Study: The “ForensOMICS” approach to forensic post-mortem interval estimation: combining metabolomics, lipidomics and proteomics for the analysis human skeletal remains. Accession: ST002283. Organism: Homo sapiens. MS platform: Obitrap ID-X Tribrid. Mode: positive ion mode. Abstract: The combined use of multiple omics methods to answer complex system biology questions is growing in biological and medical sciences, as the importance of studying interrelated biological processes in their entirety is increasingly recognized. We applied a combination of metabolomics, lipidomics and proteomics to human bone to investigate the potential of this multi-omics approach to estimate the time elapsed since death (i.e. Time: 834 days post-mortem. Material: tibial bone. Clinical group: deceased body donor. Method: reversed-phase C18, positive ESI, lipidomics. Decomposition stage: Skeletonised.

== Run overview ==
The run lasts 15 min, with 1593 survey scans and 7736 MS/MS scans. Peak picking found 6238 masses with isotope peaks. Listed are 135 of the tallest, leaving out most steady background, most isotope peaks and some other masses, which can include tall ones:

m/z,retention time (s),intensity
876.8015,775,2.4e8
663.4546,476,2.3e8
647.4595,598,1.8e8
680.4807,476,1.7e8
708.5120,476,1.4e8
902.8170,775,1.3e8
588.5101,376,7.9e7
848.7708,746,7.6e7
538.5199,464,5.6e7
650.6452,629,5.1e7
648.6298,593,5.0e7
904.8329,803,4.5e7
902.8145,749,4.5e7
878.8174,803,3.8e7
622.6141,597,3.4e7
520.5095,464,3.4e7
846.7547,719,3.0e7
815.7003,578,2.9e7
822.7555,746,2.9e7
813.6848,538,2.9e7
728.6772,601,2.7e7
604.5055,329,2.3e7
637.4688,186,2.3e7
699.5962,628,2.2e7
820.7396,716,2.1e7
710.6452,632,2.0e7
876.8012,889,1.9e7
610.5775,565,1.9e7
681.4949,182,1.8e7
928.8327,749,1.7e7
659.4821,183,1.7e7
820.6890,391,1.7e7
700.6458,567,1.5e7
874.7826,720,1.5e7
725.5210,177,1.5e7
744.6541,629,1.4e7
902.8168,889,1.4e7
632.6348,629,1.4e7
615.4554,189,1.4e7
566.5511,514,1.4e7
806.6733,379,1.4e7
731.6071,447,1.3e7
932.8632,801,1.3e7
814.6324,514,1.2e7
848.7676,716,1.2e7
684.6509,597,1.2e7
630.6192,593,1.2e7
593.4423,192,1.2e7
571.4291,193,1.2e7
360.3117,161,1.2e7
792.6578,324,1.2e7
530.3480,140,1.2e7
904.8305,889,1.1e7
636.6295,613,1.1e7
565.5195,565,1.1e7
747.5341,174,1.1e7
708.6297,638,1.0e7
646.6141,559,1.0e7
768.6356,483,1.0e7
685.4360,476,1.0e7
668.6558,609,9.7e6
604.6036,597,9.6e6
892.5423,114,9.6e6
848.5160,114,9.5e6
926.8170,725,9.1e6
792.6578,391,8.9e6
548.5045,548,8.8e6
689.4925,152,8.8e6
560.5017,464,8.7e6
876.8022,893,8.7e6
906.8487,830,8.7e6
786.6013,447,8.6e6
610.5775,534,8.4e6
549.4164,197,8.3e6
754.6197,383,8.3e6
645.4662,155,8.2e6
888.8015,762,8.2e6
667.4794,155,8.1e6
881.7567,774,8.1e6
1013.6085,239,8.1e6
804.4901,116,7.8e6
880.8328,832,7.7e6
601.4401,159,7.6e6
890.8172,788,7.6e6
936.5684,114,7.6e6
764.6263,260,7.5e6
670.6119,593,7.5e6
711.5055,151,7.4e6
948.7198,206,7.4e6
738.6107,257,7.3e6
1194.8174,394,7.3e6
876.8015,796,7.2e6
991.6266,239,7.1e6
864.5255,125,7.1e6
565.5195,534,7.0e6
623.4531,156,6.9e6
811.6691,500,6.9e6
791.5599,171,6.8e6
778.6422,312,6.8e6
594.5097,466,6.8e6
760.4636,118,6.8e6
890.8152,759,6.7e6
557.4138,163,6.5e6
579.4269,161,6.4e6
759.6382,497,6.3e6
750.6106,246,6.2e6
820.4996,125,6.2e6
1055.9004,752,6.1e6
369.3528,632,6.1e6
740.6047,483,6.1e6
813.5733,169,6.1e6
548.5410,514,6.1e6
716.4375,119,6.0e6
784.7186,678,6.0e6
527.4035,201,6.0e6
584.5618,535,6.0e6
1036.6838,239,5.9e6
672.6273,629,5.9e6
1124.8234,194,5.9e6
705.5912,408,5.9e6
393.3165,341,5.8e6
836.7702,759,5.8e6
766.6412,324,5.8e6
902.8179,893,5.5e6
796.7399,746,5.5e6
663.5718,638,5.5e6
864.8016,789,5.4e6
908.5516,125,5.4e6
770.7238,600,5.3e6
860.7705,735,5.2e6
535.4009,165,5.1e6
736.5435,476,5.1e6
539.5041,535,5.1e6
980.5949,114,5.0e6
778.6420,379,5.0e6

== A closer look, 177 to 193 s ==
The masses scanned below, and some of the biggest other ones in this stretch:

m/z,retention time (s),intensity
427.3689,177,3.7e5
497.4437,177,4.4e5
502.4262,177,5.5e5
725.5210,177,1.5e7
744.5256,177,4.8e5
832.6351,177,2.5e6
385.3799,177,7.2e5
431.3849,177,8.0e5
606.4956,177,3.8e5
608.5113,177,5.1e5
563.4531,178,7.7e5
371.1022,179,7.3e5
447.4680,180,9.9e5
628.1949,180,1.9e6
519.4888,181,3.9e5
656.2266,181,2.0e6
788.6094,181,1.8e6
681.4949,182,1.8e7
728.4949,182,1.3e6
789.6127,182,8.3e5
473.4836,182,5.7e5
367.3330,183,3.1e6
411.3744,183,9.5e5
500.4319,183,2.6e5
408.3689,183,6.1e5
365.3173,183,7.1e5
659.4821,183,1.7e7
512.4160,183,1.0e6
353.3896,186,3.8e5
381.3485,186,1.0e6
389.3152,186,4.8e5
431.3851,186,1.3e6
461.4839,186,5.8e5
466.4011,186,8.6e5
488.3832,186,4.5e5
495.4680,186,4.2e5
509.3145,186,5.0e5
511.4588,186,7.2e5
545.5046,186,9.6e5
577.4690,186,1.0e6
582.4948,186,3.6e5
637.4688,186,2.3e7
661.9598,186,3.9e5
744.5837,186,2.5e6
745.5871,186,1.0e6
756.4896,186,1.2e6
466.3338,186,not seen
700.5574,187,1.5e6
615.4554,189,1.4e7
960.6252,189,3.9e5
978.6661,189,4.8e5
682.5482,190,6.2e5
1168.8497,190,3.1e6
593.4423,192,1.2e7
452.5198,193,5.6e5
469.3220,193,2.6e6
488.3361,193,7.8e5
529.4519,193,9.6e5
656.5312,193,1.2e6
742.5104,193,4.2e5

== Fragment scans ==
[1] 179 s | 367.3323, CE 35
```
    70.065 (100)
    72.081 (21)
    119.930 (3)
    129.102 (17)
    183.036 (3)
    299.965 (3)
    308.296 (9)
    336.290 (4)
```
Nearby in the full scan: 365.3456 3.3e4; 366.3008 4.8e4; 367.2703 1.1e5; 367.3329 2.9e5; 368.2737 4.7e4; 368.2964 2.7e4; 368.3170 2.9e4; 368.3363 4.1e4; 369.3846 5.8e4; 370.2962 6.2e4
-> The ion is C22H43N2O2+. (p = 0.95).
Peak assignments: m/z 70.065 C4H8N+ | m/z 72.081 C4H10N+ | m/z 129.102 C6H13N2O+ | m/z 308.296 C20H38NO+ | m/z 336.290 C21H38NO2+

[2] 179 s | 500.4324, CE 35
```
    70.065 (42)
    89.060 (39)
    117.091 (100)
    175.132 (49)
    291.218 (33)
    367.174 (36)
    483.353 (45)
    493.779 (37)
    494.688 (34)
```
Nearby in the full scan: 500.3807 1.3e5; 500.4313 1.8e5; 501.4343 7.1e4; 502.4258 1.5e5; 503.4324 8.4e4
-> Best ion formula, uncertain: C29H58NO5+. This scan alone may not settle the call. (p = 0.74).
Peak assignments: m/z 117.091 C6H13O2+ | m/z 175.132 C9H19O3+

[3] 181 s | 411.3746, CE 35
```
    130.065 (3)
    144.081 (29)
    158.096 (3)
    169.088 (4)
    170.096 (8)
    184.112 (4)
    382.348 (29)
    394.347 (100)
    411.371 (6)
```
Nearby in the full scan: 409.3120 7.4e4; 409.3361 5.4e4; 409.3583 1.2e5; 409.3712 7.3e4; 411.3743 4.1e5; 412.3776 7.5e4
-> Likely formula C28H46N2 ([M+H]+, ion C28H47N2+). (p = 0.94). Class: Indoles and derivatives.
Chance of each structure for C28H46N2 [M+H]+: 1-heptadecyl-2,3,4,9-tetrahydro-1H-pyrido[3,4-b]indole, CCCCCCCCCCCCCCCCCC1NCCc2c1[nH]c1ccccc21, p=0.45 | CCCCCCCCCCCCCCCCC1(C)NCCc2c1[nH]c1ccccc21 (in silico), p=0.03 | something else, p=0.52
Peak assignments: m/z 144.081 C10H10N+ | m/z 170.096 C12H12N+ | m/z 184.112 C13H14N+ | m/z 382.348 C27H44N+ | m/z 394.347 C28H44N+ | m/z 411.371 C28H47N2+ precursor

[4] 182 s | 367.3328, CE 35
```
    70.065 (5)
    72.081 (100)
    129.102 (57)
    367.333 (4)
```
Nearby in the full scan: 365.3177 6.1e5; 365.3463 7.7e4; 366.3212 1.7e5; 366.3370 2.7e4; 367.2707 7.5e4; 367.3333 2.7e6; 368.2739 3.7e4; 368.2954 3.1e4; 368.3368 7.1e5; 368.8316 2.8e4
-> Likely formula C22H42N2O2 ([M+H]+, ion C22H43N2O2+). (p = 0.73).
Chance of each structure for C22H42N2O2 [M+H]+: CCCCCCCCCCCCCCCC(=O)NCC(=O)N1CCCC1 (in silico), p=0.14 | something else, p=0.86
Peak assignments: m/z 70.065 C4H8N+ | m/z 72.081 C4H10N+ | m/z 129.102 C6H13N2O+ | m/z 367.333 C22H43N2O2+ precursor

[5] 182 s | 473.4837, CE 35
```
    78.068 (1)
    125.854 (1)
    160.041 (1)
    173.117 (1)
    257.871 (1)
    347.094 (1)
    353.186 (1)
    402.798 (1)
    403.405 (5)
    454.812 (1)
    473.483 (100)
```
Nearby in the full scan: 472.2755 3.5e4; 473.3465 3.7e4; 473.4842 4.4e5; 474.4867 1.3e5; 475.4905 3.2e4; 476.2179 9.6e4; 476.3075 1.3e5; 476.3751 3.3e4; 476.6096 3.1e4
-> Best ion formula, uncertain: C32H61N2+. This scan alone may not settle the call.

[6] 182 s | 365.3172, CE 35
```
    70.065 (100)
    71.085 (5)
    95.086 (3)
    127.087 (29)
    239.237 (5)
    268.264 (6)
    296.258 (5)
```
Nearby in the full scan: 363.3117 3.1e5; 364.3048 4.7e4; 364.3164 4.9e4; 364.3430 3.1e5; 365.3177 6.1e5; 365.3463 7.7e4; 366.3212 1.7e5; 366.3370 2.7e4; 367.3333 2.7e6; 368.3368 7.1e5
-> Tentative formulas, best first: C22H41N2O2+ 0.68. Top candidate: [M+H]+ of C22H40N2O2. Assuming C22H41N2O2+: assigned ions: 296.258 C18H34NO2+, 268.264 C17H34NO+, 239.237 C16H31O+, 127.087 C6H11N2O+, 71.085 C5H11+, 70.065 C4H8N+. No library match.

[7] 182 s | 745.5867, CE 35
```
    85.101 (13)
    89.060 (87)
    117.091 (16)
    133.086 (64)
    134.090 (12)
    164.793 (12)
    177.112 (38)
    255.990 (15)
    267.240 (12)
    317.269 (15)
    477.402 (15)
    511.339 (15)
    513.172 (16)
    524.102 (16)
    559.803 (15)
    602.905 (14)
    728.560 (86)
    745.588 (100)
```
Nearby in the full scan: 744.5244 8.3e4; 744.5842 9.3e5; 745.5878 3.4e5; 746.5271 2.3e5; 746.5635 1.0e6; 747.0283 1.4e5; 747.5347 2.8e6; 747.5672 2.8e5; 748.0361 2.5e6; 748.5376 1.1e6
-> Best ion formula, uncertain: C38H82NO12+. The selected precursor is its M+1 isotope peak. (p = 0.71)

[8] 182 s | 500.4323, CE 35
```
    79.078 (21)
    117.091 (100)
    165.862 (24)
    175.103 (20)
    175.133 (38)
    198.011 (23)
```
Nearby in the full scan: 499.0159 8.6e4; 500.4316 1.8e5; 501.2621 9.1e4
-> Best ion formula, uncertain: C29H58NO5+. This scan alone may not settle the call. (p = 0.74).
Peak assignments: m/z 117.091 C6H13O2+ | m/z 175.133 C9H19O3+

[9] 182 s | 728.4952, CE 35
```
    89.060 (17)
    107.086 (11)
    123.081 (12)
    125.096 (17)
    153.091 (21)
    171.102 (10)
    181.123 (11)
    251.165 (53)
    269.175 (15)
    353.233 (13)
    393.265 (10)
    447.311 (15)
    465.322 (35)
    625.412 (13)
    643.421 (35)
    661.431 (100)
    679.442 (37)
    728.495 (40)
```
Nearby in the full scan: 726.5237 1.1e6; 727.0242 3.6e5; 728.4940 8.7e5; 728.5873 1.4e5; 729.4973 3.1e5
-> Likely formula C39H66O11 ([M+NH4]+, ion C39H70NO11+). (p = 0.98).
Peak assignments: m/z 107.086 C8H11+ | m/z 123.081 C8H11O+ | m/z 125.096 C8H13O+ | m/z 153.091 C9H13O2+ | m/z 171.102 C9H15O3+ | m/z 181.123 C11H17O2+ | m/z 251.165 C15H23O3+ | m/z 269.175 C15H25O4+ | m/z 393.265 C26H35NO2+• | m/z 447.311 C27H43O5+ | m/z 465.322 C27H45O6+ | m/z 625.412 C38H57O7+ | m/z 643.421 C38H59O8+ | m/z 661.431 C38H61O9+ | m/z 679.442 C38H63O10+ | m/z 728.495 C39H70NO11+ precursor

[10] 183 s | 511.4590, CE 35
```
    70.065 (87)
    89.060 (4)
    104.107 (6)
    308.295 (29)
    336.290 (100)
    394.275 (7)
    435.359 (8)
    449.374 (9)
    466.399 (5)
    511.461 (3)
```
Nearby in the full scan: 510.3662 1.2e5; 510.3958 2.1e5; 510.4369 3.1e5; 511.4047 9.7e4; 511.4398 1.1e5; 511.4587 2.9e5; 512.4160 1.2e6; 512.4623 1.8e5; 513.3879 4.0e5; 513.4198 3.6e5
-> Tentative formulas, best first: C29H59N4O3+ 0.79. Top candidate: [M+H]+ of C29H58N4O3. Assuming C29H59N4O3+: assigned ions: 466.399 C27H52N3O3+, 336.290 C21H38NO2+, 308.295 C20H38NO+, 104.107 C5H14NO+, 70.065 C4H8N+. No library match.

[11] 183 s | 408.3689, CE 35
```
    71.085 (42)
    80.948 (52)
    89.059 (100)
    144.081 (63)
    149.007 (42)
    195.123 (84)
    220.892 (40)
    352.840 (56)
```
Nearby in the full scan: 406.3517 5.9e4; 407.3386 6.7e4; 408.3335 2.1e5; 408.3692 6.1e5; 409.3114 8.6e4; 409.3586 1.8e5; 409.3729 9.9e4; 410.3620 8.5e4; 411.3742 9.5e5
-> Best ion formula, uncertain: C22H50NO5+.

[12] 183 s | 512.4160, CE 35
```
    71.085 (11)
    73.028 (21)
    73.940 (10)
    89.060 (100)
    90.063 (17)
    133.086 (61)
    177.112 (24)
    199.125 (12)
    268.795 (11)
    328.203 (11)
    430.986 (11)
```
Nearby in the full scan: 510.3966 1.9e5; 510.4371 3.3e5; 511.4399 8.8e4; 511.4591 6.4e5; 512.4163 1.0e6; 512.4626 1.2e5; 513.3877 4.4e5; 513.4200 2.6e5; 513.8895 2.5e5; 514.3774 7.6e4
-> Tentatively Dodecylheptaglycol, CCCCCCCCCCCCOCCOCCOCCOCCOCCOCCOCCO or a related isomer (C26H54O8, [M+NH4]+). (p = 0.51).
Chance of each structure for C26H54O8 [M+NH4]+: Dodecylheptaglycol, CCCCCCCCCCCCOCCOCCOCCOCCOCCOCCOCCO, p=0.36 | something else, p=0.64
Peak assignments: m/z 71.085 C5H11+ | m/z 73.028 C3H5O2+ | m/z 89.060 C4H9O2+ | m/z 177.112 C8H17O4+

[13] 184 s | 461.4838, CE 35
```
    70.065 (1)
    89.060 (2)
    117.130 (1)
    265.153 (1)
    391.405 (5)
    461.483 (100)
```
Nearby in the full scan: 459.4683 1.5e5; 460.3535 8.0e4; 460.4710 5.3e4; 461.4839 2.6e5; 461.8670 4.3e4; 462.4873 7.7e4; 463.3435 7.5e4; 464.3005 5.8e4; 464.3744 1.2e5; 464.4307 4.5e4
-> Best ion formula, uncertain: C31H61N2+. (p = 0.80).
Chance of each structure for C31H61N2 [M]+: 1-butyl-2-nonadecyl-3-pentylimidazol-3-ium, CCCCCCCCCCCCCCCCCCCc1n(CCCC)cc[n+]1CCCCC, p=0.07 | 1-octyl-2-pentadecyl-3-pentylimidazol-3-ium, CCCCCCCCCCCCCCCc1n(CCCCCCCC)cc[n+]1CCCCC, p=0.04 | something else, p=0.89
Peak assignments: m/z 70.065 C4H8N+ | m/z 391.405 C26H51N2+ | m/z 461.483 C31H61N2+ precursor

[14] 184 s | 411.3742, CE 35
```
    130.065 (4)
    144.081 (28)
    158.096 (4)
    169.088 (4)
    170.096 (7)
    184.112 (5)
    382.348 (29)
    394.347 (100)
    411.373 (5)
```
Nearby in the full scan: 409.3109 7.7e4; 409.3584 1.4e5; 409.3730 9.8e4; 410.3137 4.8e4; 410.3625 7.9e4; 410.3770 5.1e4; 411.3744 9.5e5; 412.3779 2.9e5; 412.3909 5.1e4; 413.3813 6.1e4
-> Likely formula C28H46N2 ([M+H]+, ion C28H47N2+). (p = 0.94).
Chance of each structure for C28H46N2 [M+H]+: 1-heptadecyl-2,3,4,9-tetrahydro-1H-pyrido[3,4-b]indole, CCCCCCCCCCCCCCCCCC1NCCc2c1[nH]c1ccccc21, p=0.45 | CCCCCCCCCCCCCCCCC1(C)NCCc2c1[nH]c1ccccc21 (in silico), p=0.03 | something else, p=0.52
Peak assignments: m/z 130.065 C9H8N+ | m/z 144.081 C10H10N+ | m/z 170.096 C12H12N+ | m/z 184.112 C13H14N+ | m/z 382.348 C27H44N+ | m/z 394.347 C28H44N+ | m/z 411.373 C28H47N2+ precursor

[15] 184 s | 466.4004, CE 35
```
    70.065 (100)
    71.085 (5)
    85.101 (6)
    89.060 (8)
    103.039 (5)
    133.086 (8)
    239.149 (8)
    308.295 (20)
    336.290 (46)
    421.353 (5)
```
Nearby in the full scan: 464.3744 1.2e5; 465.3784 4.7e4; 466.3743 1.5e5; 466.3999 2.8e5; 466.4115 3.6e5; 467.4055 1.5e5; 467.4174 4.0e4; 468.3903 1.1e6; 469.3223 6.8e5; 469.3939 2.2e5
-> Tentative formulas, best first: C27H52N3O3+ 0.83. Top candidate: [M+H]+ of C27H51N3O3. Assuming C27H52N3O3+: peaks explained: 336.290 C21H38NO2+, 308.295 C20H38NO+, 103.039 C4H7O3+, 85.101 C6H13+, 71.085 C5H11+, 70.065 C4H8N+. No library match. The spectrum may be mixed.

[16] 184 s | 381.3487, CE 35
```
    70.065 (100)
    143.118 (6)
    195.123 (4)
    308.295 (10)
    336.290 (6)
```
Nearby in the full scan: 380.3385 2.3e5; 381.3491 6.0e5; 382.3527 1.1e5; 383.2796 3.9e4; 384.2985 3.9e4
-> Tentative formulas, best first: C23H45N2O2+ 0.66. Top candidate: [M+H]+ of C23H44N2O2. Assuming C23H45N2O2+: fragments: 336.290 C21H38NO2+, 308.295 C20H38NO+, 143.118 C7H15N2O+, 70.065 C4H8N+. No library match.

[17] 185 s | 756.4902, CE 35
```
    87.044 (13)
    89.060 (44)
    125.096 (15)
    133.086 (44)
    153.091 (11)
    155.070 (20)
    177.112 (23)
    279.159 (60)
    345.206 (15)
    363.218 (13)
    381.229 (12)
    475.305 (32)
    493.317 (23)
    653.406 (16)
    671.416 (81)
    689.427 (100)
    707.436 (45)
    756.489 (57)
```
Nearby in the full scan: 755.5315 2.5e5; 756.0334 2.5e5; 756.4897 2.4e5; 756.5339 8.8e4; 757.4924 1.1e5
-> Likely formula C40H66O12 ([M+NH4]+, ion C40H70NO12+). (p = 0.98).
Peak assignments: m/z 87.044 C4H7O2+ | m/z 89.060 C4H9O2+ | m/z 125.096 C8H13O+ | m/z 153.091 C9H13O2+ | m/z 155.070 C8H11O3+ | m/z 177.112 C8H17O4+ | m/z 279.159 C16H23O4+ | m/z 345.206 C21H29O4+ | m/z 363.218 C21H31O5+ | m/z 381.229 C24H31NO3+• | m/z 475.305 C28H43O6+ | m/z 493.317 C28H45O7+ | m/z 653.406 C39H57O8+ | m/z 671.416 C39H59O9+ | m/z 689.427 C39H61O10+ | m/z 707.436 C39H63O11+ | m/z 756.489 C40H70NO12+ precursor

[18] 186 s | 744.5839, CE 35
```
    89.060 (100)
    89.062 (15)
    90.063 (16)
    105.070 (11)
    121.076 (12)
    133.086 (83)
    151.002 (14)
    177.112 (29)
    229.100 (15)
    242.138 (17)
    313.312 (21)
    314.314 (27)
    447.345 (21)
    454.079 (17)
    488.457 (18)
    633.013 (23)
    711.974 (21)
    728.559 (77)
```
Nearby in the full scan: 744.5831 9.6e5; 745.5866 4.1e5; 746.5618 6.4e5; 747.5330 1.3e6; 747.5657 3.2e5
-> Best ion formula, uncertain: C38H82NO12+.

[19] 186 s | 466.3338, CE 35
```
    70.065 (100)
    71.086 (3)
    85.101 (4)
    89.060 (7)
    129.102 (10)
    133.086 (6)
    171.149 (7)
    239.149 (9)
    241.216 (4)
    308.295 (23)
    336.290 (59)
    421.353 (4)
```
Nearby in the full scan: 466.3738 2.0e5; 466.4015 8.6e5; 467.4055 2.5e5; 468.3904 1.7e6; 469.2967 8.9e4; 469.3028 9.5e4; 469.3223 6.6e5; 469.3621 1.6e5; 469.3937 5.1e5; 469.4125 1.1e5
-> Small ions: 171.149 C9H19N2O+, 129.102 C6H13N2O+, 89.060 C4H9O2+, 70.065 C4H8N+. Often a marker: 70.065 (proline immonium); isomers are possible. Tentative formulas, best first: C27H48NO3S+ 0.13. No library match.

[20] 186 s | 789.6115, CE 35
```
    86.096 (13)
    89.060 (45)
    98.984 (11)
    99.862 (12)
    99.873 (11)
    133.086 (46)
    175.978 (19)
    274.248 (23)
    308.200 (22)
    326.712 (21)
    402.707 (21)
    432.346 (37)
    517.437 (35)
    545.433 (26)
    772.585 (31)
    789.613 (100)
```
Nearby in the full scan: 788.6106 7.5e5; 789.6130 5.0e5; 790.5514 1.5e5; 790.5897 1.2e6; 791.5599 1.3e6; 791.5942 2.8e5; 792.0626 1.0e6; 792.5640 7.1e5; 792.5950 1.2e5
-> Best ion formula, uncertain: C40H86NO13+. The selected precursor is its M+1 isotope peak.

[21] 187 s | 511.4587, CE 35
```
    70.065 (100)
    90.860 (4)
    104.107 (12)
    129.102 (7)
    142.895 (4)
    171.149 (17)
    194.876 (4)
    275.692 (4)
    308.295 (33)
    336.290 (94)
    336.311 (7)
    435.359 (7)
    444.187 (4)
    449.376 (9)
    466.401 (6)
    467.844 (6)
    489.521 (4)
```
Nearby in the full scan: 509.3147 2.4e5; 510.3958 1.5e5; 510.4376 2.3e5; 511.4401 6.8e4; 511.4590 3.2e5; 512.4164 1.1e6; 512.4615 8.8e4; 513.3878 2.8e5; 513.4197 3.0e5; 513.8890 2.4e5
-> Tentative formulas, best first: C29H59N4O3+ 0.62. Top candidate: [M+H]+ of C29H58N4O3. Assuming C29H59N4O3+: fragment formulas: 466.401 C27H52N3O3+, 336.290 C21H38NO2+, 308.295 C20H38NO+, 171.149 C9H19N2O+, 129.102 C6H13N2O+, 104.107 C5H14NO+, 70.065 C4H8N+. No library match.

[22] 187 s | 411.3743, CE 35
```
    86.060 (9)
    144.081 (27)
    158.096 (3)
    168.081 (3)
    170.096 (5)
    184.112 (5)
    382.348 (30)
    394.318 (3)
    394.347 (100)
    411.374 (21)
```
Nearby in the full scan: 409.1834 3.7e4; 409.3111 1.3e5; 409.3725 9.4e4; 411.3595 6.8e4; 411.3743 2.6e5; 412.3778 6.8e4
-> Likely formula C28H46N2 ([M+H]+, ion C28H47N2+). (p = 0.94).
Chance of each structure for C28H46N2 [M+H]+: 1-heptadecyl-2,3,4,9-tetrahydro-1H-pyrido[3,4-b]indole, CCCCCCCCCCCCCCCCCC1NCCc2c1[nH]c1ccccc21, p=0.45 | CCCCCCCCCCCCCCCCC1(C)NCCc2c1[nH]c1ccccc21 (in silico), p=0.03 | something else, p=0.52
Peak assignments: m/z 144.081 C10H10N+ | m/z 170.096 C12H12N+ | m/z 184.112 C13H14N+ | m/z 382.348 C27H44N+ | m/z 394.347 C28H44N+ | m/z 411.374 C28H47N2+ precursor

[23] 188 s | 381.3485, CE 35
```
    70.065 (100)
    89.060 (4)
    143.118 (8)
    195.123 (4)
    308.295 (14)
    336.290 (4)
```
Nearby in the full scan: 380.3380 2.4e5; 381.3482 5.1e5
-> Tentative formulas, best first: C23H45N2O2+ 0.73. Assuming C23H45N2O2+: fragments: 336.290 C21H38NO2+, 308.295 C20H38NO+, 143.118 C7H15N2O+, 70.065 C4H8N+. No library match.

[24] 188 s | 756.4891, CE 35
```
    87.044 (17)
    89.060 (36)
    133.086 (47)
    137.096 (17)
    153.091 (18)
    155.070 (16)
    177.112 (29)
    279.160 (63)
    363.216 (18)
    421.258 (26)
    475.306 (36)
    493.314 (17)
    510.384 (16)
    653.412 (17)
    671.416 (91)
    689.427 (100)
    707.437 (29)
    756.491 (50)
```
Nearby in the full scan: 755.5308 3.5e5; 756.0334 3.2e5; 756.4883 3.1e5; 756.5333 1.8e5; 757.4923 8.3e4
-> Likely formula C40H66O12 ([M+NH4]+, ion C40H70NO12+). (p = 0.95).
Peak assignments: m/z 87.044 C4H7O2+ | m/z 89.060 C4H9O2+ | m/z 137.096 C9H13O+ | m/z 153.091 C9H13O2+ | m/z 155.070 C8H11O3+ | m/z 177.112 C8H17O4+ | m/z 279.160 C16H23O4+ | m/z 363.216 C21H31O5+ | m/z 421.258 C24H37O6+ | m/z 475.306 C28H43O6+ | m/z 493.314 C28H45O7+ | m/z 653.412 C35H59NO10+• | m/z 671.416 C39H59O9+ | m/z 689.427 C39H61O10+ | m/z 707.437 C39H63O11+ | m/z 756.491 C40H70NO12+ precursor

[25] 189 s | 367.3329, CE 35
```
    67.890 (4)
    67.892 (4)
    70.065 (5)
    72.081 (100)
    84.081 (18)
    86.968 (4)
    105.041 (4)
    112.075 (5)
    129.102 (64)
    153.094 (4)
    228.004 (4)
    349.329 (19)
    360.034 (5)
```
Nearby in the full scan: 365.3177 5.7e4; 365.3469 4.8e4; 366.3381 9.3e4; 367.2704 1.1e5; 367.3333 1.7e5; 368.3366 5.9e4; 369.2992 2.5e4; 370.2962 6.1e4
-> Likely formula C22H42N2O2 ([M+H]+, ion C22H43N2O2+). (p = 0.71).
Chance of each structure for C22H42N2O2 [M+H]+: CCCCCCCCCCCCCCCC(=O)NCC(=O)N1CCCC1 (in silico), p=0.14 | something else, p=0.86
Peak assignments: m/z 70.065 C4H8N+ | m/z 72.081 C4H10N+ | m/z 84.081 C5H10N+ | m/z 112.075 C6H10NO+ | m/z 129.102 C6H13N2O+

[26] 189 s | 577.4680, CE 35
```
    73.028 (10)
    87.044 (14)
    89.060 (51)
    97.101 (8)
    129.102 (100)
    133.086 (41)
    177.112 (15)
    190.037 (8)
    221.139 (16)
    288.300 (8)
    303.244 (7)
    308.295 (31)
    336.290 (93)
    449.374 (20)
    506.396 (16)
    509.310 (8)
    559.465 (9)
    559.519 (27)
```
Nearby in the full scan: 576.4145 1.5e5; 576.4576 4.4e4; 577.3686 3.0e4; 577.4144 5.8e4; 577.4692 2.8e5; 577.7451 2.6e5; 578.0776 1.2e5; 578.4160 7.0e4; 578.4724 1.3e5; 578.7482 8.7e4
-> Small ions: 129.102 C6H13N2O+, 97.101 C7H13+, 89.060 C4H9O2+, 87.044 C4H7O2+, 73.028 C3H5O2+. Often a marker: 89.060 (polyethylene glycol unit); isomers are possible. Formula: undetermined. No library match. The spectrum may be mixed.

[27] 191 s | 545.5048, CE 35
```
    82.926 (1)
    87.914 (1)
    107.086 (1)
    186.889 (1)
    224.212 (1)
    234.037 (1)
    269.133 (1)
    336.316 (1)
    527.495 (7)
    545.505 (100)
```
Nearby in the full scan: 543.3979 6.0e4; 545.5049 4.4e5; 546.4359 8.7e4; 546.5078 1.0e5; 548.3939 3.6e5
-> Mass differences fit H2O to 527.495. Tentative formulas, best first: C35H65N2O2+ 0.92. Top candidate: [M+H]+ of C35H64N2O2. Assuming C35H65N2O2+: fragments: 527.495 C35H63N2O+, 107.086 C8H11+. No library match.

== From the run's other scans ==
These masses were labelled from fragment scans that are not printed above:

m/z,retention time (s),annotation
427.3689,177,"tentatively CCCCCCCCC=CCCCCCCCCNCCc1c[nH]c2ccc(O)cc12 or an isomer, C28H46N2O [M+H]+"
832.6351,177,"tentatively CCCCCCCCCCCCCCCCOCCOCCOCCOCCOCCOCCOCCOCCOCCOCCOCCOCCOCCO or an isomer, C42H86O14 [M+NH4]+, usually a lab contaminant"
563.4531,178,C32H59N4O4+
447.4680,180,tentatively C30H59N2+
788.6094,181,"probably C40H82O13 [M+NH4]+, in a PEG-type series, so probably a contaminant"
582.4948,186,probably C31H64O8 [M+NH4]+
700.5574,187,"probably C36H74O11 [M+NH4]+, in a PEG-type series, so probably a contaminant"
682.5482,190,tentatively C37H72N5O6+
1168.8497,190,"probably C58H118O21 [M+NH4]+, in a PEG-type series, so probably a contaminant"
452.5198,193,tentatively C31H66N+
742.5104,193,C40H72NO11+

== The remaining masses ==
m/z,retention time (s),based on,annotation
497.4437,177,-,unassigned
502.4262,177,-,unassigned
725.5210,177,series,"probably an ethoxylated polymer, in a series 44.026 Da apart in neutral mass"
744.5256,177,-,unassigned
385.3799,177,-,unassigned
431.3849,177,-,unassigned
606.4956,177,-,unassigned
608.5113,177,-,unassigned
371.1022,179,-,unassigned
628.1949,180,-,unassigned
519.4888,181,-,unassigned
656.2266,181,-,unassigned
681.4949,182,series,"probably an ethoxylated polymer, in a series 44.026 Da apart in neutral mass"
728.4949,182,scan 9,probably C39H66O11 [M+NH4]+
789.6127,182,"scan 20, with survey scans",probably an isotope peak of 788.6094
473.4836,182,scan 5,tentatively C32H61N2+
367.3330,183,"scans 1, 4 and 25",probably C22H42N2O2 [M+H]+
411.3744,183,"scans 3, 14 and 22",probably C28H46N2 [M+H]+
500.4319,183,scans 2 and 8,tentatively C29H58NO5+
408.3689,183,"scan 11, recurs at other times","tentatively C22H50NO5+ (perhaps background, or a peak's tail)"
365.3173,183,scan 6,unassigned
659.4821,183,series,"probably an ethoxylated polymer, in a series 44.026 Da apart in neutral mass"
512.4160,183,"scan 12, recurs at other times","tentatively Dodecylheptaglycol or an isomer, C26H54O8 [M+NH4]+, usually a lab contaminant (perhaps background, or a peak's tail)"
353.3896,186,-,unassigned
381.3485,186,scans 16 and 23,unassigned
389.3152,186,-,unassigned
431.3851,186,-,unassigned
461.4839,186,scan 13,tentatively C31H61N2+
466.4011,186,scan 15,unassigned
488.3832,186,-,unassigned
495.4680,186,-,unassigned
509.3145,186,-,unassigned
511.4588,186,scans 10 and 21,unassigned
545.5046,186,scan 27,unassigned
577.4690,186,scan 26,unassigned
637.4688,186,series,"probably an ethoxylated polymer, in a series 44.026 Da apart in neutral mass"
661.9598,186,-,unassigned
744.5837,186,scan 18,"tentatively C38H82NO12+, in a PEG-type series, so probably a contaminant"
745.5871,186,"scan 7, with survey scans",probably an isotope peak of 744.5837
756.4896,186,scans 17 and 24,probably C40H66O12 [M+NH4]+
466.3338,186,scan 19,unassigned
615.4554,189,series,"probably an ethoxylated polymer, in a series 44.026 Da apart in neutral mass"
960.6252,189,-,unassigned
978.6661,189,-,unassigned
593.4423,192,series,"probably an ethoxylated polymer, in a series 44.026 Da apart in neutral mass"
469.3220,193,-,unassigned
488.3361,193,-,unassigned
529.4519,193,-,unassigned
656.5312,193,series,"probably an ethoxylated polymer, in a series 44.026 Da apart in neutral mass"